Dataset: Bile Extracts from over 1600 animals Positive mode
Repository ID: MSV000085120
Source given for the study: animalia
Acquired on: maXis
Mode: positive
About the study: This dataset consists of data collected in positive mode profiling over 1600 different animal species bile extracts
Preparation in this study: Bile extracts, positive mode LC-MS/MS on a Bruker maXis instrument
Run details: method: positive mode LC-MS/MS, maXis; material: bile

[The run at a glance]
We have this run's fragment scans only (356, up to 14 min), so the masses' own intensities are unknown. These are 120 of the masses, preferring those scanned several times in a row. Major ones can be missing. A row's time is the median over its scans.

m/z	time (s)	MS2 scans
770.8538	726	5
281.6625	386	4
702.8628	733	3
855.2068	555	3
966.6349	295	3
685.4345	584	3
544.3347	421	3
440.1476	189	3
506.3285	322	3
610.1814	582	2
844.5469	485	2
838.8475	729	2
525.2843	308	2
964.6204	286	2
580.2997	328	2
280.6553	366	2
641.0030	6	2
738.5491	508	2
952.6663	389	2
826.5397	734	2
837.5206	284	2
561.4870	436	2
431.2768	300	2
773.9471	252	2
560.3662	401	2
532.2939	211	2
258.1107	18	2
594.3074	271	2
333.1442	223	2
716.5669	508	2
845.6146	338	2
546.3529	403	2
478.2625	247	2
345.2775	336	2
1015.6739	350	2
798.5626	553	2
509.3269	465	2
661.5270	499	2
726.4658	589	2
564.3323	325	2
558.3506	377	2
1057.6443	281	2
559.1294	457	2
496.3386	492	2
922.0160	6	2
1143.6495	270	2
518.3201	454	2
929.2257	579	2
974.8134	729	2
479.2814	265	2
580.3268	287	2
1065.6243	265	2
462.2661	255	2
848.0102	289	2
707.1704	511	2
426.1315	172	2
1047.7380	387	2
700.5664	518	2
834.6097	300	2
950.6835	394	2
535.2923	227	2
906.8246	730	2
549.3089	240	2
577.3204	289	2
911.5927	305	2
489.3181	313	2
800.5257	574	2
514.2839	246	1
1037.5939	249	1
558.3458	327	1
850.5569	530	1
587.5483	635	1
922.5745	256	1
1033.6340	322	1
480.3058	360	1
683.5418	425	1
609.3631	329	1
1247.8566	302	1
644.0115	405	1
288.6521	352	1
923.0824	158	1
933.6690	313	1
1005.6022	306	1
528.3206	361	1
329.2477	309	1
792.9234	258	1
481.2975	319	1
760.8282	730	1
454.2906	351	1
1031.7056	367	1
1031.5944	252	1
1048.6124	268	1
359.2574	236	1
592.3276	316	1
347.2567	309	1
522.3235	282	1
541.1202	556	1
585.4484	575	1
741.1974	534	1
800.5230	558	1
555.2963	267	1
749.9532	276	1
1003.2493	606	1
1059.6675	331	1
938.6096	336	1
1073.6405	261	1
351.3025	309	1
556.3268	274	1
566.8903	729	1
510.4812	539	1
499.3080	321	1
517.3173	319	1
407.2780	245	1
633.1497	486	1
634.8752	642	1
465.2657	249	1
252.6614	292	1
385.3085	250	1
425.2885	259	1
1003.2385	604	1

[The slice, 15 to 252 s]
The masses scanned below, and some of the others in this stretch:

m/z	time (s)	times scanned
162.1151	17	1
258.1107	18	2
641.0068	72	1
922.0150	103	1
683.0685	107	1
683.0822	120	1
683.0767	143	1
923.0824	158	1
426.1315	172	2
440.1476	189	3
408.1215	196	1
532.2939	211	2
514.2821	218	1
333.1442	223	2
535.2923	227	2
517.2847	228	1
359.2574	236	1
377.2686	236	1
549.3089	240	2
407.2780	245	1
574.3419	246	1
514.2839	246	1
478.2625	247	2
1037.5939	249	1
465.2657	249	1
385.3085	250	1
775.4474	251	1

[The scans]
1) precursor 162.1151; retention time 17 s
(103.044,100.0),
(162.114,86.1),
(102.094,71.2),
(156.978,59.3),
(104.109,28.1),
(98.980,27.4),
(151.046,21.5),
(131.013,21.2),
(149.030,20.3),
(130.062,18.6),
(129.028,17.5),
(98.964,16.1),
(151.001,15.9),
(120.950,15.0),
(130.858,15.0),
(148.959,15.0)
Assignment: Mass differences fit C2H4O2 to 102.094. Fragments with one fitting formula: 104.109 C5H14NO+.

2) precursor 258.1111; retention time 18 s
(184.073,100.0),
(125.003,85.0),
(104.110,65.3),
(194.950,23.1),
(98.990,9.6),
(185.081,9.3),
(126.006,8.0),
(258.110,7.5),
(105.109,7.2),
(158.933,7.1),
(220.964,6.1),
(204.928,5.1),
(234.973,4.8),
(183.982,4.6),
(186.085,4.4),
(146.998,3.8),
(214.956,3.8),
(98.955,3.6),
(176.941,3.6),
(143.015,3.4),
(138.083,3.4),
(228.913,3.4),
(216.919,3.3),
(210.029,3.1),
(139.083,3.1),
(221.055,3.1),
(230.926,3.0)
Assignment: Composition C8H21NO6P+; not identified further. This scan alone may not settle the call.
Peak formulas, by exact mass: 184.073 = C5H15NO4P+; 258.110 = C8H21NO6P+ precursor

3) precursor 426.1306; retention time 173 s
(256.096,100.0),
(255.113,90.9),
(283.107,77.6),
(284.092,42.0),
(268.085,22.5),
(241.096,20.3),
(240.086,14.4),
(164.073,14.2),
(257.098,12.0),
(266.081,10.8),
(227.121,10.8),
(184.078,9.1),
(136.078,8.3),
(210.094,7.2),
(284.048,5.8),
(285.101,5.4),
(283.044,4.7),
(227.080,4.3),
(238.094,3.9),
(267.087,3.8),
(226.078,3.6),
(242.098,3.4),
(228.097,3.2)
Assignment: Formula candidates: C22H24N3O2S2+, score 0.11.

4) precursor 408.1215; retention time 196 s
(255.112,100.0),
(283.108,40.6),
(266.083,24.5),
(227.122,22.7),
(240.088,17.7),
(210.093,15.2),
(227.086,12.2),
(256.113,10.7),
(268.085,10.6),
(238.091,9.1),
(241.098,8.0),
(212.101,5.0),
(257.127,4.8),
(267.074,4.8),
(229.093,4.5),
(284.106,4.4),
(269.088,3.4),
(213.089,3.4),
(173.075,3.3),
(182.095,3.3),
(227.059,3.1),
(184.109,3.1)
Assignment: Likely formula C18H21N3O6S ([M+H]+, ion C18H22N3O6S+).
Peak formulas, by exact mass: 238.091 = C12H16NO2S+; 255.112 = C15H15N2O2+; 257.127 = C15H17N2O2+; 267.074 = C15H11N2O3+; 284.106 = C12H18N3O3S+

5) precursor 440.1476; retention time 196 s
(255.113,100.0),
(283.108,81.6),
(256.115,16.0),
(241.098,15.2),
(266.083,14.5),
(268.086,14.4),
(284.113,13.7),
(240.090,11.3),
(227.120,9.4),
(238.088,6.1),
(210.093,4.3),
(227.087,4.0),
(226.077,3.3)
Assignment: Formula candidates: C19H26N3O7S+, score 0.16; C21H27ClNO7+, score 0.15.

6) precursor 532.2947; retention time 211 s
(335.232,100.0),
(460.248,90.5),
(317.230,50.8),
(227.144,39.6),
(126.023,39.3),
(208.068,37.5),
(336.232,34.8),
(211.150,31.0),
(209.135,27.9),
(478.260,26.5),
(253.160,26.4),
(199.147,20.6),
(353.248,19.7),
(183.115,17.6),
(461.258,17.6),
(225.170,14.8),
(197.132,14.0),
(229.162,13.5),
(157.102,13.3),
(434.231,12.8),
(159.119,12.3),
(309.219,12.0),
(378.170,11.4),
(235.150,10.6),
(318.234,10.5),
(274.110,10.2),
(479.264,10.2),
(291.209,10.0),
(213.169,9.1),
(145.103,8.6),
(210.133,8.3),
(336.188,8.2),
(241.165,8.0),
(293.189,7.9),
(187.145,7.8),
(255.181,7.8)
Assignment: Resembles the [M+H]+ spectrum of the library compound (CC(CCC(=O)NCCS(=O)(=O)O)C1CCC2C3C(O)CC4CC(=O)CCC4(C)C3CC(O)C12C, m/z 514.2833); the precursor differs by +H2O. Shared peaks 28, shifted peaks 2. Ion formula C26H46NO8S+. Likely change: water added: a hydrated form, or a less dehydrated ion of the same compound. The formula is firmer than the structure.
Peak formulas, by exact mass: 126.023 = C2H8NO3S+; 145.103 = C8H17S+; 157.102 = C12H13+; 159.119 = C9H19S+; 183.115 = C14H15+; 197.132 = C15H17+; 199.147 = C15H19+; 209.135 = C13H21S+; 229.162 = C13H25OS+; 291.209 = C22H27+; 460.248 = C26H38NO4S+; 461.258 = C23H41O7S+; 478.260 = C26H40NO5S+

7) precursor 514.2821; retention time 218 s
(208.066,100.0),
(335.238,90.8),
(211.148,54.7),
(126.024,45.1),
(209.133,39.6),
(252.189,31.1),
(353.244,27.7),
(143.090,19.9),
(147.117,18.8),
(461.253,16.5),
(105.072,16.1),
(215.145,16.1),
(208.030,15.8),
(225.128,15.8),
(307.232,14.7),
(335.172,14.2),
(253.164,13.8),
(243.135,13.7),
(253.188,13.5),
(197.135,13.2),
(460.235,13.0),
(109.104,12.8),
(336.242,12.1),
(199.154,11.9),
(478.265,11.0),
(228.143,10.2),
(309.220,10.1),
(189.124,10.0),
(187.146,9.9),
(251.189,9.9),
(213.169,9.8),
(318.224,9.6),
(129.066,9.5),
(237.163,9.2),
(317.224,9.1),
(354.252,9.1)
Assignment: Likely formula C26H43NO7S ([M+H]+, ion C26H44NO7S+).
Candidates for C26H43NO7S [M+H]+, with the chance of each: 7-oxo-taurodeoxycholate, CC(CCC(=O)NCCS(=O)(=O)O)C1CCC2C3C(=O)CC4CC(O)CCC4(C)C3CC(O)C12C: 0.11; CC(CCC(=O)NCCS(=O)(=O)O)C1C(O)CC2C3C(O)CC4CC(=O)CCC4(C)C3CCC21C (in silico): 0.10; none of these: 0.79
Peak formulas, by exact mass: 143.090 = C8H15S+; 147.117 = C11H15+; 187.146 = C14H19+; 197.135 = C12H21S+; 208.066 = C7H14NO4S+; 211.148 = C16H19+; 213.169 = C13H25S+; 228.143 = C12H22NOS+; 237.163 = C18H21+; 243.135 = C16H19O2+; 317.224 = C24H29+; 353.244 = C24H33O2+; 354.252 = C16H36NO7+; 460.235 = C22H38NO7S+; 461.253 = C23H41O7S+; 478.265 = C26H40NO5S+

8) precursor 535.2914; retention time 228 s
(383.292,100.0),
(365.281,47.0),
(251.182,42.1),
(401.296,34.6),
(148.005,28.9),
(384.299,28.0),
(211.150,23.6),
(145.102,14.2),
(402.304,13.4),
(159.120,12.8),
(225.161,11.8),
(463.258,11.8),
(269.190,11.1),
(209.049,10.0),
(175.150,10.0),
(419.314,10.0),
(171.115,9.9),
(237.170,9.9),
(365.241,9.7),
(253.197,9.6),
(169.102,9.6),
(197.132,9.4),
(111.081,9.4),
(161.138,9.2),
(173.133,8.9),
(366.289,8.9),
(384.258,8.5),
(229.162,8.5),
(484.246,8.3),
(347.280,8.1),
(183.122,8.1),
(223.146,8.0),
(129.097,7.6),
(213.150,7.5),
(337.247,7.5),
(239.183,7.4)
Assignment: Likely formula C26H46O9S ([M+H]+, ion C26H47O9S+). Much of the strong signal is not assigned to this ion.

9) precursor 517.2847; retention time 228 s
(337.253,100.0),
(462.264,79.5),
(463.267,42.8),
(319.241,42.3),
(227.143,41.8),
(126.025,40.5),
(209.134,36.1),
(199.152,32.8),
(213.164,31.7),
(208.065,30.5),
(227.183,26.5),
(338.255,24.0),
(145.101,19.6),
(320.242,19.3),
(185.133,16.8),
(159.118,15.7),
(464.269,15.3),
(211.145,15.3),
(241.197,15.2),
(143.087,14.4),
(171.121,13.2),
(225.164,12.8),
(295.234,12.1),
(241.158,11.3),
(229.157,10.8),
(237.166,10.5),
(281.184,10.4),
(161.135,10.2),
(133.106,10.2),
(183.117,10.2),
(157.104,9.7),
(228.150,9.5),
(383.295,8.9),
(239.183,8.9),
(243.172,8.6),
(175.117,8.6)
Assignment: Likely formula C26H44O8S ([M+H]+, ion C26H45O8S+). Class: Steroids and steroid derivatives.
Candidates for C26H44O8S [M+H]+, with the chance of each: CC(CCC(=O)OCCS(=O)(=O)O)C1CCC2C3C(O)CC4CC(O)CCC4(C)C3CC(O)C12C: 0.40; none of these: 0.60
Peak formulas, by exact mass: 133.106 = C7H17S+; 143.087 = C8H15S+; 145.101 = C11H13+; 157.104 = C9H17S+; 159.118 = C12H15+; 161.135 = C9H21S+; 171.121 = C10H19S+; 183.117 = C14H15+; 185.133 = C14H17+; 199.152 = C12H23S+; 213.164 = C16H21+; 225.164 = C17H21+; 227.143 = C16H19O+; 227.183 = C14H27S+; 229.157 = C16H21O+; 239.183 = C15H27S+; 241.158 = C17H21O+; 243.172 = C17H23O+; 383.295 = C23H43O2S+

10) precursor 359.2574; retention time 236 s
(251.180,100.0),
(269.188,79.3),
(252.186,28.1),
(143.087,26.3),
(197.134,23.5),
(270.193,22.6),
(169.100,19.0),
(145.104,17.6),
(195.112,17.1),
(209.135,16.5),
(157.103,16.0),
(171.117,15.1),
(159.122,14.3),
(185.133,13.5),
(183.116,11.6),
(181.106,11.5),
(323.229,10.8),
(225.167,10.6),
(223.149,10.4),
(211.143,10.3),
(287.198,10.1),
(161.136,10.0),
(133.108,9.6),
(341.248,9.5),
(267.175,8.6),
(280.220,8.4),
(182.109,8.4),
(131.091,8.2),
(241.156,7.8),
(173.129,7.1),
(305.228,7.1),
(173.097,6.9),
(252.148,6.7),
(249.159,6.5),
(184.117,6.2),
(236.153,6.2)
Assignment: Ion formula probably C23H35O3+. Much of the strong signal is not assigned to this ion.

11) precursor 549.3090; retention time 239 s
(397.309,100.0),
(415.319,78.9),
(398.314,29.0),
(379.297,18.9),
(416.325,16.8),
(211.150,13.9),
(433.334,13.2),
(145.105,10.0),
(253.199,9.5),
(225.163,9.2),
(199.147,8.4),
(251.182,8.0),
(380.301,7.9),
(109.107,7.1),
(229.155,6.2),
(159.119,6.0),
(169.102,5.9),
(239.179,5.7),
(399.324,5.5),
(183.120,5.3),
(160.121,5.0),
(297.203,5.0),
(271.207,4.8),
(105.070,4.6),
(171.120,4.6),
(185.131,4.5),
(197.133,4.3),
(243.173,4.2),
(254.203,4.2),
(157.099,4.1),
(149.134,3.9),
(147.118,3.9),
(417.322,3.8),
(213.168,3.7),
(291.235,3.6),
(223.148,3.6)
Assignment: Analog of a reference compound (CC(CCCC(C)(O)COS(=O)(=O)O)C1CCC2C3C(O)CC4CC(O)CCC4(C)C3CC(O)C12C); mass difference +15.9949, +O. 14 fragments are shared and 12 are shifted. That gives C27H48O9S ([M+H]+). The scaffold is a hypothesis.
Peak formulas, by exact mass: 145.105 = C8H17S+; 157.099 = C12H13+; 159.119 = C9H19S+; 171.120 = C10H19S+; 185.131 = C14H17+; 199.147 = C15H19+; 213.168 = C13H25S+; 243.173 = C17H23O+; 253.199 = C16H29S+; 397.309 = C24H45O2S+; 399.324 = C24H47O2S+; 415.319 = C24H47O3S+; 433.334 = C24H49O4S+

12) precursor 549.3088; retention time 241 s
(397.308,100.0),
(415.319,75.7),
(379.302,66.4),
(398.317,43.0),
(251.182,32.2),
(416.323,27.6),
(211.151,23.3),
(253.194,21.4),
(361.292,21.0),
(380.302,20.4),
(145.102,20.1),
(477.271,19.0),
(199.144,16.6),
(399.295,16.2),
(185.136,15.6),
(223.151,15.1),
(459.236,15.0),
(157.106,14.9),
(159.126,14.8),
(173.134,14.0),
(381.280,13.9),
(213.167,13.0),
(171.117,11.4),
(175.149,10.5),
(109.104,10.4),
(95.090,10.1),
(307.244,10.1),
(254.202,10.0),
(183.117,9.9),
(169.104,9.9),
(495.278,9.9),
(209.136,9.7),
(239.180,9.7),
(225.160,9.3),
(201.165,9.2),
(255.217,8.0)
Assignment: Likely formula C27H48O9S ([M+H]+, ion C27H49O9S+). Class: Steroids and steroid derivatives.
Peak formulas, by exact mass: 145.102 = C11H13+; 157.106 = C9H17S+; 169.104 = C10H17S+; 171.117 = C13H15+; 175.149 = C13H19+; 183.117 = C14H15+; 185.136 = C11H21S+; 211.151 = C13H23S+; 213.167 = C13H25S+; 223.151 = C14H23S+; 253.194 = C19H25+; 399.295 = C23H43O3S+; 415.319 = C24H47O3S+; 459.236 = C23H39O7S+; 477.271 = C27H41O5S+; 495.278 = C27H43O6S+

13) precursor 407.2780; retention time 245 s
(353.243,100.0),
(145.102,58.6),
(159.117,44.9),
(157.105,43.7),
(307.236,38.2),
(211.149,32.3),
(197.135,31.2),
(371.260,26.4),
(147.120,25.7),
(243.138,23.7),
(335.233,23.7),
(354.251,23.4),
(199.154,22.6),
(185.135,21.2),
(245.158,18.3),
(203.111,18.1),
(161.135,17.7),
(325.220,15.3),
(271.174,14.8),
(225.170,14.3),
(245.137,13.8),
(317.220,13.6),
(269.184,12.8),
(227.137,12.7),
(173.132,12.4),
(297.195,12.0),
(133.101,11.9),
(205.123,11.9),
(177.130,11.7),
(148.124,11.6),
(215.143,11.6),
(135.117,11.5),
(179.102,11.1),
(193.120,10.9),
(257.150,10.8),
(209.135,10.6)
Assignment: Composition C24H39O5+; not identified further. This scan alone may not settle the call.

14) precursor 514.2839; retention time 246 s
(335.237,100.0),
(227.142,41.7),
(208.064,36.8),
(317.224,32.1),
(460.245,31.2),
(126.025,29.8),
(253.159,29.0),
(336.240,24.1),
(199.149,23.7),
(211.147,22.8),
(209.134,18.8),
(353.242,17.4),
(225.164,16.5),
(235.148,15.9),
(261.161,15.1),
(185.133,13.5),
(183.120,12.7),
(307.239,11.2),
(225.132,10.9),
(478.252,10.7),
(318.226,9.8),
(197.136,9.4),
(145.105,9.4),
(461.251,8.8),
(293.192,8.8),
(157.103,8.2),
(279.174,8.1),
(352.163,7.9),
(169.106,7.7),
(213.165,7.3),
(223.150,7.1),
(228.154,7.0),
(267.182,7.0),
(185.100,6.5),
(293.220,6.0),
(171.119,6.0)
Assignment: [M+H]+ of C26H43NO7S; best candidate, uncertain: 7-oxo-taurodeoxycholate, CC(CCC(=O)NCCS(=O)(=O)O)C1CCC2C3C(=O)CC4CC(O)CCC4(C)C3CC(O)C12C. Class: Steroids and steroid derivatives.
Candidates for C26H43NO7S [M+H]+, with the chance of each: 7-oxo-taurodeoxycholate, CC(CCC(=O)NCCS(=O)(=O)O)C1CCC2C3C(=O)CC4CC(O)CCC4(C)C3CC(O)C12C: 0.51; none of these: 0.49
Peak formulas, by exact mass: 145.105 = C8H17S+; 157.103 = C9H17S+; 169.106 = C10H17S+; 171.119 = C10H19S+; 183.120 = C11H19S+; 185.100 = C10H17OS+; 197.136 = C12H21S+; 208.064 = C7H14NO4S+; 211.147 = C16H19+; 227.142 = C16H19O+; 235.148 = C18H19+; 261.161 = C20H21+; 307.239 = C23H31+; 317.224 = C24H29+; 461.251 = C23H41O7S+

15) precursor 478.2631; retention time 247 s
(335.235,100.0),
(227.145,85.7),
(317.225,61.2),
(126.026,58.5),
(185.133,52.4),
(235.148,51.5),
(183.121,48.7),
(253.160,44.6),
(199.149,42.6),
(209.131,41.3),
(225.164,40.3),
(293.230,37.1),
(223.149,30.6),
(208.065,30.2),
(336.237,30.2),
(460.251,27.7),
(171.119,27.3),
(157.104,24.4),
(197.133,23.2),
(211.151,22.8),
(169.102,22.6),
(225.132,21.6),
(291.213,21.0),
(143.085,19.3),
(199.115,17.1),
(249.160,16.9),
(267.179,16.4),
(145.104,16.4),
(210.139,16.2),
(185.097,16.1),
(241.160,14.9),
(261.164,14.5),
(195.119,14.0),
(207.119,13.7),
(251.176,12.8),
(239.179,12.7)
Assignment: Elutes with scan 14, and together they fit one molecule, C26H43NO7S, as [M+H]+ there and [M+H-2H2O]+ here. The ion is then C26H40NO5S+.
Peak formulas, by exact mass: 143.085 = C11H11+; 145.104 = C8H17S+; 157.104 = C9H17S+; 171.119 = C10H19S+; 183.121 = C11H19S+; 185.133 = C14H17+; 199.115 = C11H19OS+; 207.119 = C13H19S+; 208.065 = C7H14NO4S+; 209.131 = C16H17+; 211.151 = C13H23S+; 225.132 = C13H21OS+; 235.148 = C18H19+; 239.179 = C18H23+; 251.176 = C19H23+; 267.179 = C16H27OS+; 317.225 = C24H29+; 335.235 = C24H31O+; 460.251 = C26H38NO4S+

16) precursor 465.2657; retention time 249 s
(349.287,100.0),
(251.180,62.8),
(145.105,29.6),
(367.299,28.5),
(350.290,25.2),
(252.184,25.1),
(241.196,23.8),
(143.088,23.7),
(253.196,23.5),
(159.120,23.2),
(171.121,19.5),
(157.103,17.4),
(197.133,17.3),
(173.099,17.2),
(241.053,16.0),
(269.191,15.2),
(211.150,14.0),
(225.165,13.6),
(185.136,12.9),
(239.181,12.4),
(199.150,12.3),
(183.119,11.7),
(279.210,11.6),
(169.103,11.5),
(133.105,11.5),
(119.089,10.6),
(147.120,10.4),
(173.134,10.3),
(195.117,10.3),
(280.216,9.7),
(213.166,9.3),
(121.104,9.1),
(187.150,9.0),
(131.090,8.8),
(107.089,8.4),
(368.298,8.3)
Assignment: Ion formula probably C26H41O5S+. This scan alone may not settle the call.
Peak formulas, by exact mass: 119.089 = C6H15S+; 131.090 = C7H15S+; 133.105 = C7H17S+; 143.088 = C8H15S+; 145.105 = C8H17S+; 147.120 = C8H19S+; 159.120 = C9H19S+; 169.103 = C10H17S+; 171.121 = C10H19S+; 173.099 = C9H17OS+; 183.119 = C11H19S+; 185.136 = C11H21S+; 187.150 = C11H23S+; 195.117 = C15H15+; 197.133 = C15H17+; 213.166 = C13H25S+; 241.053 = C11H13O4S+; 279.210 = C21H27+; 367.299 = C26H39O+

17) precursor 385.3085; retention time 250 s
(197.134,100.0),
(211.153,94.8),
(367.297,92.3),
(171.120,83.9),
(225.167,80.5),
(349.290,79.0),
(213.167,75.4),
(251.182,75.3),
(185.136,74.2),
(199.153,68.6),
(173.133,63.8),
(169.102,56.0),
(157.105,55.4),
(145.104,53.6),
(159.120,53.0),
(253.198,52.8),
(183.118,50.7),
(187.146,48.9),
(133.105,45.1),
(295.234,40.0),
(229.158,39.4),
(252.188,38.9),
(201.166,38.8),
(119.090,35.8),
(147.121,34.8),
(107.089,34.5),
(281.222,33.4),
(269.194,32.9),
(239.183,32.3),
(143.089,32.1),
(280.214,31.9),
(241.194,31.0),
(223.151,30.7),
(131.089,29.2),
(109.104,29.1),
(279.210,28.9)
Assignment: Ion formula probably C26H41O2+. Much of the strong signal is not assigned to this ion.

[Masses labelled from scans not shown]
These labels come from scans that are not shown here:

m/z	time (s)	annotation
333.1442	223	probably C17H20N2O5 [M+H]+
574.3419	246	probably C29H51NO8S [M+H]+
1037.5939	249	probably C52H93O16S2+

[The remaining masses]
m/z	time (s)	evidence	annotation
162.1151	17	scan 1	unassigned
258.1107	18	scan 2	probably C8H21NO6P+
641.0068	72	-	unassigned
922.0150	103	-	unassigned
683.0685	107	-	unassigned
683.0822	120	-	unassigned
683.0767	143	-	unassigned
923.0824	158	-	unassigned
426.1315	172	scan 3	unassigned
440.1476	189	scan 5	unassigned
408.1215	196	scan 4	probably C18H21N3O6S [M+H]+
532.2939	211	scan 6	C26H46NO8S+
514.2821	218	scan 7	probably C26H43NO7S [M+H]+
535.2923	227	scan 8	probably C26H46O9S [M+H]+ (the spectrum may be mixed)
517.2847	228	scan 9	probably C26H44O8S [M+H]+
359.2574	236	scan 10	tentatively C23H35O3+ (the spectrum may be mixed)
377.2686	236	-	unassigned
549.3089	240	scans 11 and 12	probably C27H48O9S [M+H]+
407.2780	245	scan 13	probably C24H39O5+
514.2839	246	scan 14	tentatively 7-oxo-taurodeoxycholate, C26H43NO7S [M+H]+
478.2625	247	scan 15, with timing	probably [M+H-2H2O]+ of the molecule that gives 514.2839 (tentatively 7-oxo-taurodeoxycholate)
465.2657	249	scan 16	tentatively C26H41O5S+
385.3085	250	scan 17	tentatively C26H41O2+ (the spectrum may be mixed)
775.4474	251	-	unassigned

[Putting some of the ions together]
- At 246 s, 2 masses probably come from one molecule, tentatively 7-oxo-taurodeoxycholate (C26H43NO7S): 514.2839 [M+H]+ and 478.2625 [M+H-2H2O]+.